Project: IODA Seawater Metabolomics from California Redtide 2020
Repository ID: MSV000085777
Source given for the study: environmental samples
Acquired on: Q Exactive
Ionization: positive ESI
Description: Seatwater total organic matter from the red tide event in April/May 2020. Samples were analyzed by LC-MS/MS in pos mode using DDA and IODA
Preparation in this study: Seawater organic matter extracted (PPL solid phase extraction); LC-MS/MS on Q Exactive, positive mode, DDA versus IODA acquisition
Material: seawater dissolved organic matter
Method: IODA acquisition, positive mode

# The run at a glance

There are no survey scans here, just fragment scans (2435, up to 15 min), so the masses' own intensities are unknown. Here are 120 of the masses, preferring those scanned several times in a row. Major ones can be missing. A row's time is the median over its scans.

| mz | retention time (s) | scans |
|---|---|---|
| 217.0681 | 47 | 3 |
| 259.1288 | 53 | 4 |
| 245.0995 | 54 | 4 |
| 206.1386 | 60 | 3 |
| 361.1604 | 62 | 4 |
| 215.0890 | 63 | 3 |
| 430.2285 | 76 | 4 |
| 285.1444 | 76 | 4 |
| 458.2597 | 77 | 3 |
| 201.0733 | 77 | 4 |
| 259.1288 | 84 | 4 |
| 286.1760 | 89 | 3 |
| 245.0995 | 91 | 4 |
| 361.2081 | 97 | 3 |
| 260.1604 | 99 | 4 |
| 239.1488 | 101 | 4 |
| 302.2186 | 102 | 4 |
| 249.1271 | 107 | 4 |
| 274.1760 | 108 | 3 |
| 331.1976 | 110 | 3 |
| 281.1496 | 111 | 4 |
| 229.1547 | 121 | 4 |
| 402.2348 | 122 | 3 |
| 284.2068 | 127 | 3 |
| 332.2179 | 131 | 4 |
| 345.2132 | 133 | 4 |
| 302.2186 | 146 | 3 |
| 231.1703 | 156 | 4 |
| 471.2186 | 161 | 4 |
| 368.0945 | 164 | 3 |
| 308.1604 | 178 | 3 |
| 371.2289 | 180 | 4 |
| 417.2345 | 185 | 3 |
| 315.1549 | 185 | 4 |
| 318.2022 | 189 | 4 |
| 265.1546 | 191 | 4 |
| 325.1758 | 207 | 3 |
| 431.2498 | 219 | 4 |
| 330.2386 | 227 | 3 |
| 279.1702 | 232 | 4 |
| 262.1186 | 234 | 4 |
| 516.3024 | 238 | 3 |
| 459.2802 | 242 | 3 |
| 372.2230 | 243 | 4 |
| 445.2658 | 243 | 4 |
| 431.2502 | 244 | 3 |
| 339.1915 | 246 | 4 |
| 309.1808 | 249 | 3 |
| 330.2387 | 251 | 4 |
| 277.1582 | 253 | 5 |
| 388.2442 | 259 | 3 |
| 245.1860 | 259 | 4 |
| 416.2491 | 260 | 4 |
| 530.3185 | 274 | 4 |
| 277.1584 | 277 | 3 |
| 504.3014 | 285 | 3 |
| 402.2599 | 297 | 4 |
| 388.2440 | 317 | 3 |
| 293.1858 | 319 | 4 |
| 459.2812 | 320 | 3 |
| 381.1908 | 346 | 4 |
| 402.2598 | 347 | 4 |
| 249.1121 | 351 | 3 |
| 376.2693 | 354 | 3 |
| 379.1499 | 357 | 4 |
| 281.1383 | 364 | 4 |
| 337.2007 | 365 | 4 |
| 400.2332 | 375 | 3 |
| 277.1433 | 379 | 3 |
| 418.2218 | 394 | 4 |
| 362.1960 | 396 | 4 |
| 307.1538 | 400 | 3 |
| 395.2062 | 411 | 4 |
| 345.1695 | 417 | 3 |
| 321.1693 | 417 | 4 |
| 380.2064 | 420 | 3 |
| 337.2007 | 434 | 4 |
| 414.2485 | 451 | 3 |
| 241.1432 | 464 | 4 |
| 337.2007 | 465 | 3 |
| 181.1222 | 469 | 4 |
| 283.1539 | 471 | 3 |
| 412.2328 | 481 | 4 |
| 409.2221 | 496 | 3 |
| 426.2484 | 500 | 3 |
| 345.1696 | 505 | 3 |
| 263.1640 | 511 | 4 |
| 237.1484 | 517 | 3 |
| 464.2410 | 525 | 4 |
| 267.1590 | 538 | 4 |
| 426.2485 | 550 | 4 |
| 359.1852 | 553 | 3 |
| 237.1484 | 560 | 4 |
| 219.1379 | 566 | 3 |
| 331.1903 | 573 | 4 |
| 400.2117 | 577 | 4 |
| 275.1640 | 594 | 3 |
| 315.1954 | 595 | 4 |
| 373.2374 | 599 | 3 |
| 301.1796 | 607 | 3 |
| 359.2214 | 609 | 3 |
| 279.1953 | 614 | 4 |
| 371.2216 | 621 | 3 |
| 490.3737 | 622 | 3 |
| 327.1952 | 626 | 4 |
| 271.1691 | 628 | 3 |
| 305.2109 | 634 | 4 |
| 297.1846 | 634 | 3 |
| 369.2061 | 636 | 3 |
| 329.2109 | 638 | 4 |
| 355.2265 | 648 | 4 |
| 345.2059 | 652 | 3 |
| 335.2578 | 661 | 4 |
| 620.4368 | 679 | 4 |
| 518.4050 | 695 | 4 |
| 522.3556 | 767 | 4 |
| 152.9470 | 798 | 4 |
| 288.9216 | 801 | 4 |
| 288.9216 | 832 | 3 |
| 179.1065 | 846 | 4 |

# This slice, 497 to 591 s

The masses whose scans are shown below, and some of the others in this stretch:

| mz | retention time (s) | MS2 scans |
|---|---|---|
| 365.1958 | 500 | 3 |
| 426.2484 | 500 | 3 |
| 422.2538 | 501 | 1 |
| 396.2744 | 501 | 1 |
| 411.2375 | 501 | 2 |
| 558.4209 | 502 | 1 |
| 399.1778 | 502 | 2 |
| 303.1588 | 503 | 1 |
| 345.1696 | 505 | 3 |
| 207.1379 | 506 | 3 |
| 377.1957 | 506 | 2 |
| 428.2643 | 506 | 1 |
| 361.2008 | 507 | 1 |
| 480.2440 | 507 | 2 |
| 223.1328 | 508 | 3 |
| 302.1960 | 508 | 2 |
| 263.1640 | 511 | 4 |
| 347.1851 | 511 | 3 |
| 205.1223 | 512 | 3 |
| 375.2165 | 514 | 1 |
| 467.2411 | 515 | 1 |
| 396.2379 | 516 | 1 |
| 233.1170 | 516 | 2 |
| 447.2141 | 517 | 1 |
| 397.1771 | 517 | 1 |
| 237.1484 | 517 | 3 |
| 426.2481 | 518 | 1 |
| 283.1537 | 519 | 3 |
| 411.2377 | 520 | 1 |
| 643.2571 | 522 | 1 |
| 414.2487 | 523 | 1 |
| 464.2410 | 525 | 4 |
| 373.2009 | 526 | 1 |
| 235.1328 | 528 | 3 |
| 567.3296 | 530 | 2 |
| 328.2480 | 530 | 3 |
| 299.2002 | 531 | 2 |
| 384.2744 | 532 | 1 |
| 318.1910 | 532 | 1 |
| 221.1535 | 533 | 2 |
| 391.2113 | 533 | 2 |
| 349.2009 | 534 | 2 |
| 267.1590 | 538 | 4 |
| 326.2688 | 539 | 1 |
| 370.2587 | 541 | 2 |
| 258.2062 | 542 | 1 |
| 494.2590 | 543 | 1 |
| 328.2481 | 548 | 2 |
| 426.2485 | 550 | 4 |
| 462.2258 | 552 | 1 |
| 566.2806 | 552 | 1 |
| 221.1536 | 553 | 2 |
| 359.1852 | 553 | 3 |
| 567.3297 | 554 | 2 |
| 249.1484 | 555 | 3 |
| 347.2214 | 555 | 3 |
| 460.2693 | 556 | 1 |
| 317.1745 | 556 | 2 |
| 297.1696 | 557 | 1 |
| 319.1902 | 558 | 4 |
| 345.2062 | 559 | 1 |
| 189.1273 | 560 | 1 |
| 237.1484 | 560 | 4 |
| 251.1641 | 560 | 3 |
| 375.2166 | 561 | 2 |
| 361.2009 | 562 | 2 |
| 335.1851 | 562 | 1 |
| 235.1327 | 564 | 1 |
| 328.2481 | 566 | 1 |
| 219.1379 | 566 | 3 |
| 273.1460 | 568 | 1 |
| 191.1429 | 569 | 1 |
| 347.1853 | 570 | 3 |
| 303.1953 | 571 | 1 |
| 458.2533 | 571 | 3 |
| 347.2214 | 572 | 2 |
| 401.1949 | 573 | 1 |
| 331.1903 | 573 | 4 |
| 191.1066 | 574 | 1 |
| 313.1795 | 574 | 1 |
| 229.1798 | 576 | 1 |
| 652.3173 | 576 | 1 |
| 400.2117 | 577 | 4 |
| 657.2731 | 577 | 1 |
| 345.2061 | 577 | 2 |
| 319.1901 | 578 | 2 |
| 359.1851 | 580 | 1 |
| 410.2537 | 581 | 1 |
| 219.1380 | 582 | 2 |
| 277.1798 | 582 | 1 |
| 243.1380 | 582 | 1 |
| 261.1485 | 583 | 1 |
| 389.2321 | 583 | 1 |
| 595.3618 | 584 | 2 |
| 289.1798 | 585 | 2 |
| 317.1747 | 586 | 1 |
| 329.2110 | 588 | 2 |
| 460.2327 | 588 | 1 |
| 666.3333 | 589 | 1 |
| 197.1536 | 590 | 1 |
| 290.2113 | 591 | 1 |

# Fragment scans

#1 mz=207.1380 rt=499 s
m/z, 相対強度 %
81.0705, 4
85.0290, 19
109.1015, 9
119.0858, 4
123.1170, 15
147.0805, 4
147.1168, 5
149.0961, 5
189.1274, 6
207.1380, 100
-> Composition C13H19O2+; not identified further.
Fragment ions:
81.0705 C6H9+
85.0290 C4H5O2+
109.1015 C8H13+
119.0858 C9H11+
123.1170 C9H15+
147.0805 C10H11O+
147.1168 C11H15+
189.1274 C13H17O+
207.1380 precursor

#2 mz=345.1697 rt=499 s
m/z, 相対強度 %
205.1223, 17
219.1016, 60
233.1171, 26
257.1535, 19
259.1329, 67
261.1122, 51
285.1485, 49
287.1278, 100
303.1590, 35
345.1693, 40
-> Composition C20H25O5+; not identified further.
Fragment ions:
205.1223 C13H17O2+
219.1016 C13H15O3+
233.1171 C14H17O3+
257.1535 C17H21O2+
259.1329 C16H19O3+
261.1122 C15H17O4+
285.1485 C18H21O3+
287.1278 C17H19O4+
303.1590 C18H23O4+
345.1693 precursor

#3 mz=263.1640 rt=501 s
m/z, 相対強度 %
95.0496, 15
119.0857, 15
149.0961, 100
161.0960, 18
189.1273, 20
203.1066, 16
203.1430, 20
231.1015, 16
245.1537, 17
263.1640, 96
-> Likely formula C16H22O3 ([M+H]+, ion C16H23O3+).
Fragment ions:
95.0496 C6H7O+
119.0857 C9H11+
161.0960 C11H13O+
189.1273 C13H17O+
203.1066 C13H15O2+
203.1430 C14H19O+
245.1537 C16H21O2+
263.1640 precursor

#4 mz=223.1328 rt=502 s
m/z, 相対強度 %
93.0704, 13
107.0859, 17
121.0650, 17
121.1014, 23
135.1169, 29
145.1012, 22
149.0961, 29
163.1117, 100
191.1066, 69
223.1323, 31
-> Composition C13H19O3+; not identified further.
Fragment ions:
93.0704 C7H9+
107.0859 C8H11+
121.0650 C8H9O+
135.1169 C10H15+
163.1117 C11H15O+
191.1066 C12H15O2+
223.1323 precursor

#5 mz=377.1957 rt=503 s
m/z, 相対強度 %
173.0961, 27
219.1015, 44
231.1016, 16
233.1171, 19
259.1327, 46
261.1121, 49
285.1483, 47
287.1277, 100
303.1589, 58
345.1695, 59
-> Composition C21H29O6+; not identified further.
Fragment ions:
173.0961 C12H13O+
219.1015 C13H15O3+
231.1016 C14H15O3+
233.1171 C14H17O3+
259.1327 C16H19O3+
261.1121 C15H17O4+
285.1483 C18H21O3+
287.1277 C17H19O4+
303.1589 C18H23O4+
345.1695 C20H25O5+

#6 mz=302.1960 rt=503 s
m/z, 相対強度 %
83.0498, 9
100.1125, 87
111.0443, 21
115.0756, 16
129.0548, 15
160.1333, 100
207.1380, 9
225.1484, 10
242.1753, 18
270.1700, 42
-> Composition C15H28NO5+; not identified further.
Fragment ions:
83.0498 C5H7O+
100.1125 C6H14N+
111.0443 C6H7O2+
115.0756 C6H11O2+
129.0548 C6H9O3+
160.1333 C8H18NO2+
207.1380 C13H19O2+
225.1484 C13H21O3+
242.1753 C13H24NO3+
270.1700 C14H24NO4+

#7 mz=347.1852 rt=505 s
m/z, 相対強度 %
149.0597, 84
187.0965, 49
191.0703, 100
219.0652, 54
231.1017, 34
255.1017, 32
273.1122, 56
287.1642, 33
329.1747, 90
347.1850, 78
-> Composition C20H27O5+; not identified further.
Fragment ions:
149.0597 C9H9O2+
187.0965 C9H15O4+
191.0703 C11H11O3+
219.0652 C12H11O4+
231.1017 C14H15O3+
273.1122 C16H17O4+
287.1642 C18H23O3+
329.1747 C20H25O4+
347.1850 precursor

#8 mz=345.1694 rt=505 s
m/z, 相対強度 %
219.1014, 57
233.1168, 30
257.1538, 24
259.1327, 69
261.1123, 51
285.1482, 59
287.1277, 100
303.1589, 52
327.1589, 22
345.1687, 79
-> Composition C20H25O5+; not identified further.
Fragment ions:
219.1014 C13H15O3+
233.1168 C14H17O3+
257.1538 C17H21O2+
259.1327 C16H19O3+
261.1123 C15H17O4+
285.1482 C18H21O3+
287.1277 C17H19O4+
303.1589 C18H23O4+
327.1589 C20H23O4+
345.1687 precursor

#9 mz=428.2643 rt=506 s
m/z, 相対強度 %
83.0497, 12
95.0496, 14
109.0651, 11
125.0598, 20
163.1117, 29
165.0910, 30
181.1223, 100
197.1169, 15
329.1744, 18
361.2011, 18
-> Likely formula C22H34O7 ([M+NH4]+, ion C22H38NO7+).
Fragment ions:
83.0497 C5H7O+
95.0496 C6H7O+
109.0651 C7H9O+
125.0598 C7H9O2+
163.1117 C11H15O+
165.0910 C10H13O2+
181.1223 C11H17O2+
197.1169 C11H17O3+
329.1744 C20H25O4+
361.2011 C21H29O5+

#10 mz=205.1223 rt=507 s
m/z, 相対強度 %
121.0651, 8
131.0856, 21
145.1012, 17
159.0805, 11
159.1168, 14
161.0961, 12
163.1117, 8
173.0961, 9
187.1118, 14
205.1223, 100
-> Composition C13H17O2+; not identified further.
Fragment ions:
121.0651 C8H9O+
159.0805 C11H11O+
159.1168 C12H15+
161.0961 C11H13O+
163.1117 C11H15O+
173.0961 C12H13O+
187.1118 C13H15O+
205.1223 precursor

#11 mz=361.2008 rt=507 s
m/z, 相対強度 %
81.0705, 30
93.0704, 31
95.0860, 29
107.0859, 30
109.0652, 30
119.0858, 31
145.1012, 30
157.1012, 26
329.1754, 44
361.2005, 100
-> Composition C21H29O5+; not identified further.
Fragment ions:
81.0705 C6H9+
93.0704 C7H9+
95.0860 C7H11+
107.0859 C8H11+
109.0652 C7H9O+
119.0858 C9H11+
157.1012 C12H13+
329.1754 C20H25O4+
361.2005 precursor

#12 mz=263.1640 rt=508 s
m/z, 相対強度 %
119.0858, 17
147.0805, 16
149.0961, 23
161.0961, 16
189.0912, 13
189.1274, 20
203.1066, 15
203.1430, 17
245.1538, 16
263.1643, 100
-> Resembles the [M+H]+ spectrum of Damsin (C=C1C(=O)OC2C1CCC(C)C1CCC(=O)C12C, m/z 249.1485); the precursor differs by +CH2. Likely C16H22O3, observed as [M+H]+. The formula is firmer than the structure.
Fragment ions:
119.0858 C9H11+
147.0805 C10H11O+
161.0961 C11H13O+
189.0912 C12H13O2+
189.1274 C13H17O+
203.1066 C13H15O2+
203.1430 C14H19O+
245.1538 C16H21O2+
263.1643 precursor

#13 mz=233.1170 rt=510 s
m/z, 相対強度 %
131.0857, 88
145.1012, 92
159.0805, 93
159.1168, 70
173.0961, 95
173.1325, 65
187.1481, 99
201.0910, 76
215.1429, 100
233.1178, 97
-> Composition C14H17O3+; not identified further.
Fragment ions:
159.0805 C11H11O+
159.1168 C12H15+
173.0961 C12H13O+
201.0910 C13H13O2+
233.1178 precursor

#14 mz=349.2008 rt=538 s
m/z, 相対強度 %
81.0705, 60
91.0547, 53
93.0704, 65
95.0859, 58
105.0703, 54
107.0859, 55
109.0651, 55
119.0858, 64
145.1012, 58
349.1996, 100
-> Likely formula C20H28O5 ([M+H]+, ion C20H29O5+). A better scan would help confirm this.
Fragment ions:
81.0705 C6H9+
91.0547 C7H7+
93.0704 C7H9+
95.0859 C7H11+
105.0703 C8H9+
107.0859 C8H11+
109.0651 C7H9O+
119.0858 C9H11+
349.1996 precursor

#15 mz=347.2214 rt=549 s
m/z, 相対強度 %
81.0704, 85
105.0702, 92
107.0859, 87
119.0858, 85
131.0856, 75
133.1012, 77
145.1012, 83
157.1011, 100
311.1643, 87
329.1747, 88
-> Composition C21H31O4+; not identified further.
Fragment ions:
81.0704 C6H9+
105.0702 C8H9+
107.0859 C8H11+
119.0858 C9H11+
157.1011 C12H13+

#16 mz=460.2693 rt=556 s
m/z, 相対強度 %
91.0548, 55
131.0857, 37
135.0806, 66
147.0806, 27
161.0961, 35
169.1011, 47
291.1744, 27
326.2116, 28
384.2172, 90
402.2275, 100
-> Composition C26H38NO6+; not identified further.
Fragment ions:
91.0548 C7H7+
147.0806 C10H11O+
161.0961 C11H13O+
169.1011 C13H13+
326.2116 C21H28NO2+
384.2172 C23H30NO4+
402.2275 C23H32NO5+

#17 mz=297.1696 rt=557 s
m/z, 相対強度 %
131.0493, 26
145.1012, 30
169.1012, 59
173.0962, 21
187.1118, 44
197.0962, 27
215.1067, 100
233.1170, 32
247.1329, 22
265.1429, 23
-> Likely formula C16H24O5 ([M+H]+, ion C16H25O5+).
Fragment ions:
131.0493 C9H7O+
169.1012 C13H13+
187.1118 C13H15O+
197.0962 C14H13O+
215.1067 C14H15O2+
233.1170 C14H17O3+
247.1329 C15H19O3+
265.1429 C15H21O4+

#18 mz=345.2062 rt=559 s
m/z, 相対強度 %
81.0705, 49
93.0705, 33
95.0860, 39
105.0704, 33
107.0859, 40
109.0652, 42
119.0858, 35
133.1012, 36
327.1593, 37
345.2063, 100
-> Composition C21H29O4+; not identified further.
Fragment ions:
81.0705 C6H9+
93.0705 C7H9+
95.0860 C7H11+
105.0704 C8H9+
107.0859 C8H11+
109.0652 C7H9O+
119.0858 C9H11+
345.2063 precursor

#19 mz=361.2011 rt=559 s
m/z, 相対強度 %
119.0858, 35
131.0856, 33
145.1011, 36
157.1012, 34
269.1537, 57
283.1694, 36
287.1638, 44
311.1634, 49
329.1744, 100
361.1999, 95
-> Composition C21H29O5+; not identified further.
Fragment ions:
119.0858 C9H11+
157.1012 C12H13+
269.1537 C18H21O2+
283.1694 C19H23O2+
287.1638 C18H23O3+
311.1634 C20H23O3+
329.1744 C20H25O4+
361.1999 precursor

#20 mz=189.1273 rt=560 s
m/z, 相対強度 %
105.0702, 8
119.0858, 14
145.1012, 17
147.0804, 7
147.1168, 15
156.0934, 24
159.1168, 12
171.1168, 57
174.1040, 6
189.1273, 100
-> Composition C13H17O+; not identified further.
Fragment ions:
105.0702 C8H9+
119.0858 C9H11+
147.0804 C10H11O+
147.1168 C11H15+
156.0934 C12H12+•
159.1168 C12H15+
171.1168 C13H15+
174.1040 C12H14O+•
189.1273 precursor

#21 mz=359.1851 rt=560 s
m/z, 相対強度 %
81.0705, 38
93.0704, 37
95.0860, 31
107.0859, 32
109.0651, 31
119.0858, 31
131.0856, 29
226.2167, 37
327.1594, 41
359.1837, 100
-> Composition C21H27O5+; not identified further.
Fragment ions:
81.0705 C6H9+
93.0704 C7H9+
95.0860 C7H11+
107.0859 C8H11+
109.0651 C7H9O+
119.0858 C9H11+
327.1594 C20H23O4+
359.1837 precursor

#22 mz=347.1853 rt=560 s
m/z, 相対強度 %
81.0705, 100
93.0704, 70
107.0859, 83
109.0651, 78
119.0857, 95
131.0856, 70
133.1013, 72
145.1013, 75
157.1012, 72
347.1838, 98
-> Composition C20H27O5+; not identified further.
Fragment ions:
81.0705 C6H9+
93.0704 C7H9+
107.0859 C8H11+
109.0651 C7H9O+
119.0857 C9H11+
157.1012 C12H13+
347.1838 precursor

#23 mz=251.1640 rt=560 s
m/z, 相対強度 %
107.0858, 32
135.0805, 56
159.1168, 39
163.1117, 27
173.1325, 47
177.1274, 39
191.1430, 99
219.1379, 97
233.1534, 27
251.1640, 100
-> Likely formula C15H22O3 ([M+H]+, ion C15H23O3+).
Fragment ions:
107.0858 C8H11+
159.1168 C12H15+
163.1117 C11H15O+
173.1325 C13H17+
177.1274 C12H17O+
191.1430 C13H19O+
219.1379 C14H19O2+
233.1534 C15H21O2+
251.1640 precursor

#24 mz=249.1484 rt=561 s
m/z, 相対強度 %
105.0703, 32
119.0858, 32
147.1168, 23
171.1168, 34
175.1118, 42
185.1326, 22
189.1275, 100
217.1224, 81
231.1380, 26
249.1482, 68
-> Composition C15H21O3+; not identified further.
Fragment ions:
105.0703 C8H9+
119.0858 C9H11+
147.1168 C11H15+
171.1168 C13H15+
175.1118 C12H15O+
185.1326 C14H17+
189.1275 C13H17O+
217.1224 C14H17O2+
231.1380 C15H19O2+
249.1482 precursor

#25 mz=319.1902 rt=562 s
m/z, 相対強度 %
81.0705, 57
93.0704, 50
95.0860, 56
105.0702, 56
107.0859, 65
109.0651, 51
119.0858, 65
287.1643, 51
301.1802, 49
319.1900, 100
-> Composition C19H27O4+; not identified further.
Fragment ions:
81.0705 C6H9+
93.0704 C7H9+
95.0860 C7H11+
105.0702 C8H9+
107.0859 C8H11+
109.0651 C7H9O+
119.0858 C9H11+
287.1643 C18H23O3+
301.1802 C19H25O3+
319.1900 precursor

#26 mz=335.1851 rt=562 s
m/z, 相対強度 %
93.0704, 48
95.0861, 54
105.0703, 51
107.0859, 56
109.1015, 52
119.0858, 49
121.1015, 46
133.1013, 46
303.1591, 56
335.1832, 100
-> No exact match. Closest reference: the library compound, CC(=O)OCC(=CC(=O)O)CCC1=C(C)CC(=O)C2C(C)(C)CCCC12C ([M+H]+ 377.2323), shifted by -42.0470 (-C3H6). That gives C19H26O5 ([M+H]+). Treat the relationship as a lead only.
Fragment ions:
93.0704 C7H9+
95.0861 C7H11+
105.0703 C8H9+
107.0859 C8H11+
109.1015 C8H13+
119.0858 C9H11+
335.1832 precursor

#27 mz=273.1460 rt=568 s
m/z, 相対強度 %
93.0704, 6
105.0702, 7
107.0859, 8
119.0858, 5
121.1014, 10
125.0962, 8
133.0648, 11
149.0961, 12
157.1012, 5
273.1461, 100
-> Likely formula C15H22O3 ([M+Na]+, ion C15H22NaO3+).
Fragment ions:
93.0704 C7H9+
105.0702 C8H9+
107.0859 C8H11+
119.0858 C9H11+
125.0962 C8H13O+
133.0648 C9H9O+
157.1012 C12H13+
273.1461 precursor

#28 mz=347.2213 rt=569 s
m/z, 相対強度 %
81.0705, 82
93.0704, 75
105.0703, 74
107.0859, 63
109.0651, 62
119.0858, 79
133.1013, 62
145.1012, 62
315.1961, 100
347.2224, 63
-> Composition C21H31O4+; not identified further.
Fragment ions:
81.0705 C6H9+
93.0704 C7H9+
105.0703 C8H9+
107.0859 C8H11+
109.0651 C7H9O+
119.0858 C9H11+
315.1961 C20H27O3+
347.2224 precursor

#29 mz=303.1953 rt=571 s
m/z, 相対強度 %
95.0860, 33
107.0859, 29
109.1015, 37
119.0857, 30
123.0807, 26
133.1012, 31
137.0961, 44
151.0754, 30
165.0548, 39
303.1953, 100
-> Composition C19H27O3+; not identified further.
Fragment ions:
95.0860 C7H11+
107.0859 C8H11+
109.1015 C8H13+
119.0857 C9H11+
123.0807 C8H11O+
137.0961 C9H13O+
151.0754 C9H11O2+
165.0548 C9H9O3+
303.1953 precursor

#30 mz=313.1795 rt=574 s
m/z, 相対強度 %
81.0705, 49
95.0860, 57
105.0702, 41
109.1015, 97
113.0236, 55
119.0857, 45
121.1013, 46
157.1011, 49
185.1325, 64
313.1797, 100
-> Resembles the [M+H]+ spectrum of 7-ethenyl-1,4a,7-trimethyl-6-oxo-2,3,4,8,8a,9,10,10a-octahydrophenanthrene-1-carboxylic acid (C=CC1(C)CC2CCC3C(C)(C(=O)O)CCCC3(C)C2=CC1=O, m/z 317.2111); the precursor differs by -H4. That gives C20H24O3 ([M+H]+). The scaffold is a hypothesis.
Fragment ions:
81.0705 C6H9+
95.0860 C7H11+
105.0702 C8H9+
109.1015 C8H13+
119.0857 C9H11+
157.1011 C12H13+
313.1797 precursor

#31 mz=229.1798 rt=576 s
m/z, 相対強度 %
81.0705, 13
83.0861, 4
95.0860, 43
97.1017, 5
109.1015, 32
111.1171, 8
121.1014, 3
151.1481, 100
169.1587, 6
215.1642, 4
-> Likely formula C13H24O3 ([M+H]+, ion C13H25O3+).
Fragment ions:
81.0705 C6H9+
83.0861 C6H11+
95.0860 C7H11+
97.1017 C7H13+
109.1015 C8H13+
111.1171 C8H15+
151.1481 C11H19+
169.1587 C11H21O+
215.1642 C12H23O3+

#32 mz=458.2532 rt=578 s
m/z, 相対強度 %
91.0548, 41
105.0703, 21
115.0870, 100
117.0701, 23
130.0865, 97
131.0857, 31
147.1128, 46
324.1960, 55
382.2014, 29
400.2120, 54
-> Composition C26H36NO6+; not identified further.
Fragment ions:
91.0548 C7H7+
105.0703 C8H9+
117.0701 C9H9+
130.0865 C6H12NO2+
324.1960 C21H26NO2+
382.2014 C23H28NO4+
400.2120 C23H30NO5+

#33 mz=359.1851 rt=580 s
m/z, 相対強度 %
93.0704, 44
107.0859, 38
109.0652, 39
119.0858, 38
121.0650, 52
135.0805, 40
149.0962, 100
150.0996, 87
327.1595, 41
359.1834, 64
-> Composition C21H27O5+; not identified further.
Fragment ions:
93.0704 C7H9+
107.0859 C8H11+
109.0652 C7H9O+
119.0858 C9H11+
121.0650 C8H9O+
327.1595 C20H23O4+
359.1834 precursor

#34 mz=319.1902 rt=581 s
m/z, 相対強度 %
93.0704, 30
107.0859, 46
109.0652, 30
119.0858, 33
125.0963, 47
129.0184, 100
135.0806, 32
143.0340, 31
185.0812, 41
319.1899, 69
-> Composition C19H27O4+; not identified further.
Fragment ions:
93.0704 C7H9+
107.0859 C8H11+
109.0652 C7H9O+
119.0858 C9H11+
125.0963 C8H13O+
129.0184 C5H5O4+
143.0340 C6H7O4+
185.0812 C9H13O4+
319.1899 precursor

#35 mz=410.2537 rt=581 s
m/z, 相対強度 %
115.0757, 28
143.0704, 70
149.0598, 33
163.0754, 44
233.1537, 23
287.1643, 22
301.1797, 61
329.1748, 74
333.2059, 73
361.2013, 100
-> Likely formula C22H32O6 ([M+NH4]+, ion C22H36NO6+).
Fragment ions:
115.0757 C6H11O2+
143.0704 C7H11O3+
149.0598 C9H9O2+
163.0754 C10H11O2+
233.1537 C15H21O2+
301.1797 C19H25O3+
329.1748 C20H25O4+
333.2059 C20H29O4+
361.2013 C21H29O5+

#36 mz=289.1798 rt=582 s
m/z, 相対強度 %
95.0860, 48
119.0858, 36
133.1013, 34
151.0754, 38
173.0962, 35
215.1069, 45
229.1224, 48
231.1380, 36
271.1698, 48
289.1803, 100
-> Composition C18H25O3+; not identified further.
Fragment ions:
95.0860 C7H11+
119.0858 C9H11+
151.0754 C9H11O2+
173.0962 C12H13O+
215.1069 C14H15O2+
229.1224 C15H17O2+
231.1380 C15H19O2+
271.1698 C18H23O2+
289.1803 precursor

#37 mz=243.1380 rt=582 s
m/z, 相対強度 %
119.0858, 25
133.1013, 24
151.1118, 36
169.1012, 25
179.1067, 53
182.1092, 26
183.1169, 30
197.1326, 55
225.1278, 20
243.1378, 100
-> Composition C16H19O2+; not identified further.
Fragment ions:
119.0858 C9H11+
151.1118 C10H15O+
169.1012 C13H13+
179.1067 C11H15O2+
182.1092 C14H14+•
183.1169 C14H15+
197.1326 C15H17+
225.1278 C16H17O+
243.1378 precursor

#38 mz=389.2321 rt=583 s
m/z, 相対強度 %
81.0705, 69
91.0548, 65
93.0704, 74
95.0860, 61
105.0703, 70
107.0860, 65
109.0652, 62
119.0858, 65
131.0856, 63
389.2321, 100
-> Composition C23H33O5+; not identified further. Another ion of the same compound would help confirm this.
Fragment ions:
81.0705 C6H9+
91.0548 C7H7+
93.0704 C7H9+
95.0860 C7H11+
105.0703 C8H9+
107.0860 C8H11+
109.0652 C7H9O+
119.0858 C9H11+
389.2321 precursor

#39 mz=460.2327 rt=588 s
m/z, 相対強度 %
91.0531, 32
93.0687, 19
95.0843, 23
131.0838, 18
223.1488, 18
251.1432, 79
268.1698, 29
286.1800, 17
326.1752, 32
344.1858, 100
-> Tentative formulas, best first: C25H34NO7+ 0.33. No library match.

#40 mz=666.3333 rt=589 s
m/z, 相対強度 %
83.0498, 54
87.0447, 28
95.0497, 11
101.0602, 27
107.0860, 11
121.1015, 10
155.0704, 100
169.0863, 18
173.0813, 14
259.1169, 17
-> Likely formula C30H48O15 ([M+NH4]+, ion C30H52NO15+). A better scan would help confirm this.
Fragment ions:
83.0498 C5H7O+
87.0447 C4H7O2+
95.0497 C6H7O+
101.0602 C5H9O2+
107.0860 C8H11+
155.0704 C8H11O3+
169.0863 C9H13O3+
173.0813 C8H13O4+
259.1169 C12H19O6+

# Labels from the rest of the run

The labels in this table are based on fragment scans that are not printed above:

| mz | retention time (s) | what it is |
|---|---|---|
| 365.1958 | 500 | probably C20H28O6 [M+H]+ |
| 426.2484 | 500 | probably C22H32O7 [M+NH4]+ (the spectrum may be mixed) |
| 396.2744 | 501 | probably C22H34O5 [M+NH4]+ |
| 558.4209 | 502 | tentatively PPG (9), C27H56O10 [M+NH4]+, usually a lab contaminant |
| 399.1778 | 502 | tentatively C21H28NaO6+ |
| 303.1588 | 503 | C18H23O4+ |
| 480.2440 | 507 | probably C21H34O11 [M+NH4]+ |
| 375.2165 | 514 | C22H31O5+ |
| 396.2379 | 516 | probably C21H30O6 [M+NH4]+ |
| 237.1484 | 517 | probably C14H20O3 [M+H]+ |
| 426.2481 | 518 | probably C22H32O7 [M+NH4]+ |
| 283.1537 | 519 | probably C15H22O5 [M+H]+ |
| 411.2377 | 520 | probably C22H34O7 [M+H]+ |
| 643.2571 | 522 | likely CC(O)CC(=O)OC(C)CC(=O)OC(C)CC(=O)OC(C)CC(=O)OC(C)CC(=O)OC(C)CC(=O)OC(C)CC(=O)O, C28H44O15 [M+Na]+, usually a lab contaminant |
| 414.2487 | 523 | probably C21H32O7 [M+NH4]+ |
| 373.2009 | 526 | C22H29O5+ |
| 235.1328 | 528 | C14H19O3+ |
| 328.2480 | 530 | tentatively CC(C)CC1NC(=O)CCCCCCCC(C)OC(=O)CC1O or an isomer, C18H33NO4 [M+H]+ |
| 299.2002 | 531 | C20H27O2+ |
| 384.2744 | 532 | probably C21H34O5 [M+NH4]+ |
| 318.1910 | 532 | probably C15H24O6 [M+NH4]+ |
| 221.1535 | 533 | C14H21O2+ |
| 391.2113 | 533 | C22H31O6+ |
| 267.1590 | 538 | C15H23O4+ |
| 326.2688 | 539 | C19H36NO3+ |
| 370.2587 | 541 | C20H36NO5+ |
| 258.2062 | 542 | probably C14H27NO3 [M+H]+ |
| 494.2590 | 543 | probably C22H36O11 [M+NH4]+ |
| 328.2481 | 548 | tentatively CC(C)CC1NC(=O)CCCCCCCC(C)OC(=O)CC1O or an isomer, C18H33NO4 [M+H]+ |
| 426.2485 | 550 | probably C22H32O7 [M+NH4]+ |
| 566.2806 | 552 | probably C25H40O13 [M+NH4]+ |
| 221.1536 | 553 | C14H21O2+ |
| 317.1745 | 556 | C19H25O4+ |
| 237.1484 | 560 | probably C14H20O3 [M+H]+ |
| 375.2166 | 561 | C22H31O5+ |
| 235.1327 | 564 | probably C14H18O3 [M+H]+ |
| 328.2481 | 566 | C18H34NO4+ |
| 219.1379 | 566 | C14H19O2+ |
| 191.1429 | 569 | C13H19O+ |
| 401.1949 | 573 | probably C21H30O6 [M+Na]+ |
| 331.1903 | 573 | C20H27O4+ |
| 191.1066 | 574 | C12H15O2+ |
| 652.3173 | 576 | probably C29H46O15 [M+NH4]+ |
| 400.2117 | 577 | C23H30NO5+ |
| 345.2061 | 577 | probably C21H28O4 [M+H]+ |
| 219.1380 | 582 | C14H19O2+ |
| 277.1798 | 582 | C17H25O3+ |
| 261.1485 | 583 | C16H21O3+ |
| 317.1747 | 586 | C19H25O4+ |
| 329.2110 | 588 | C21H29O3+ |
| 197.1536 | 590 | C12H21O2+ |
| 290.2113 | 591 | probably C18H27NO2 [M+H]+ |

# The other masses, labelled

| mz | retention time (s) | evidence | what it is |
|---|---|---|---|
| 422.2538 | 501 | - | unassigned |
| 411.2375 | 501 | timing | probably [M+H]+ of the molecule that gives 428.2643 (C22H34O7) |
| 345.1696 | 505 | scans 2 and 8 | C20H25O5+ |
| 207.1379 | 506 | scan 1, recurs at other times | C13H19O2+ (perhaps background, or a peak's tail) |
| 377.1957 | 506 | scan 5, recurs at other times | C21H29O6+ (perhaps background, or a peak's tail) |
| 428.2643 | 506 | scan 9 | probably C22H34O7 [M+NH4]+ |
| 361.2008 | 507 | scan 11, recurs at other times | C21H29O5+ (perhaps background, or a peak's tail) |
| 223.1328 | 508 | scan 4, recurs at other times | C13H19O3+ (perhaps background, or a peak's tail) |
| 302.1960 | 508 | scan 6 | C15H28NO5+ |
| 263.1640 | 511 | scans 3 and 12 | probably C16H22O3 [M+H]+ |
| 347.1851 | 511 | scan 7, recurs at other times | C20H27O5+ (perhaps background, or a peak's tail) |
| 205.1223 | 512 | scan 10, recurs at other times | C13H17O2+ (perhaps background, or a peak's tail) |
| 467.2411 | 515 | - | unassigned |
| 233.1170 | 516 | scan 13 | C14H17O3+ |
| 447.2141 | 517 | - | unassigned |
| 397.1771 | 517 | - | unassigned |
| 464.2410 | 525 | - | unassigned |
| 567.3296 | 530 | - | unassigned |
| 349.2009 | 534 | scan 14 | probably C20H28O5 [M+H]+ |
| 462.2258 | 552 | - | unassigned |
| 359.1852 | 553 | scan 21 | C21H27O5+ |
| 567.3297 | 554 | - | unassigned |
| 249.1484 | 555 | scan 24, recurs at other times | C15H21O3+ (perhaps background, or a peak's tail) |
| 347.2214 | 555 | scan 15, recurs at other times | C21H31O4+ (perhaps background, or a peak's tail) |
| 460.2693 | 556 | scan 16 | C26H38NO6+ |
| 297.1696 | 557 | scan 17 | probably C16H24O5 [M+H]+ |
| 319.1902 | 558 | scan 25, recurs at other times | C19H27O4+ (perhaps background, or a peak's tail) |
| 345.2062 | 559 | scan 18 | C21H29O4+ |
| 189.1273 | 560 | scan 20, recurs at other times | C13H17O+ (perhaps background, or a peak's tail) |
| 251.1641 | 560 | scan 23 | probably C15H22O3 [M+H]+ |
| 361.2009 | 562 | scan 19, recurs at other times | C21H29O5+ (perhaps background, or a peak's tail) |
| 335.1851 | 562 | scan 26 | probably C19H26O5 [M+H]+ |
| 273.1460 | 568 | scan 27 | probably C15H22O3 [M+Na]+ |
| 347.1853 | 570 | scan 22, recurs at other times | C20H27O5+ (perhaps background, or a peak's tail) |
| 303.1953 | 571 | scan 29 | C19H27O3+ |
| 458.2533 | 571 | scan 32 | C26H36NO6+ |
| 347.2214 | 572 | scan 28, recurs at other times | C21H31O4+ (perhaps background, or a peak's tail) |
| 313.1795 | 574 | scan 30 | probably C20H24O3 [M+H]+ |
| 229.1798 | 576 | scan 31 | probably C13H24O3 [M+H]+ |
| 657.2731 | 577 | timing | probably [M+Na]+ of the molecule that gives 652.3173 (C29H46O15) |
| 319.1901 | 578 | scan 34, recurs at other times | C19H27O4+ (perhaps background, or a peak's tail) |
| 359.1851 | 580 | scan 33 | C21H27O5+ |
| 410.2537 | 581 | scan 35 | probably C22H32O6 [M+NH4]+ |
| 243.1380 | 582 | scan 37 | C16H19O2+ |
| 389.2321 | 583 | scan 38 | probably C23H33O5+ |
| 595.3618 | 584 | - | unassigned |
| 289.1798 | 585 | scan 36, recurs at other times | C18H25O3+ (perhaps background, or a peak's tail) |
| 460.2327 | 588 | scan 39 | unassigned |
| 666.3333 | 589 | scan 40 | probably C30H48O15 [M+NH4]+ |

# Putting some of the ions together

- At 506 s, 2 masses probably come from one molecule, C22H34O7: 428.2643 [M+NH4]+ and 411.2375 [M+H]+.
- At 576 s, 2 masses probably come from one molecule, C29H46O15: 652.3173 [M+NH4]+ and 657.2731 [M+Na]+.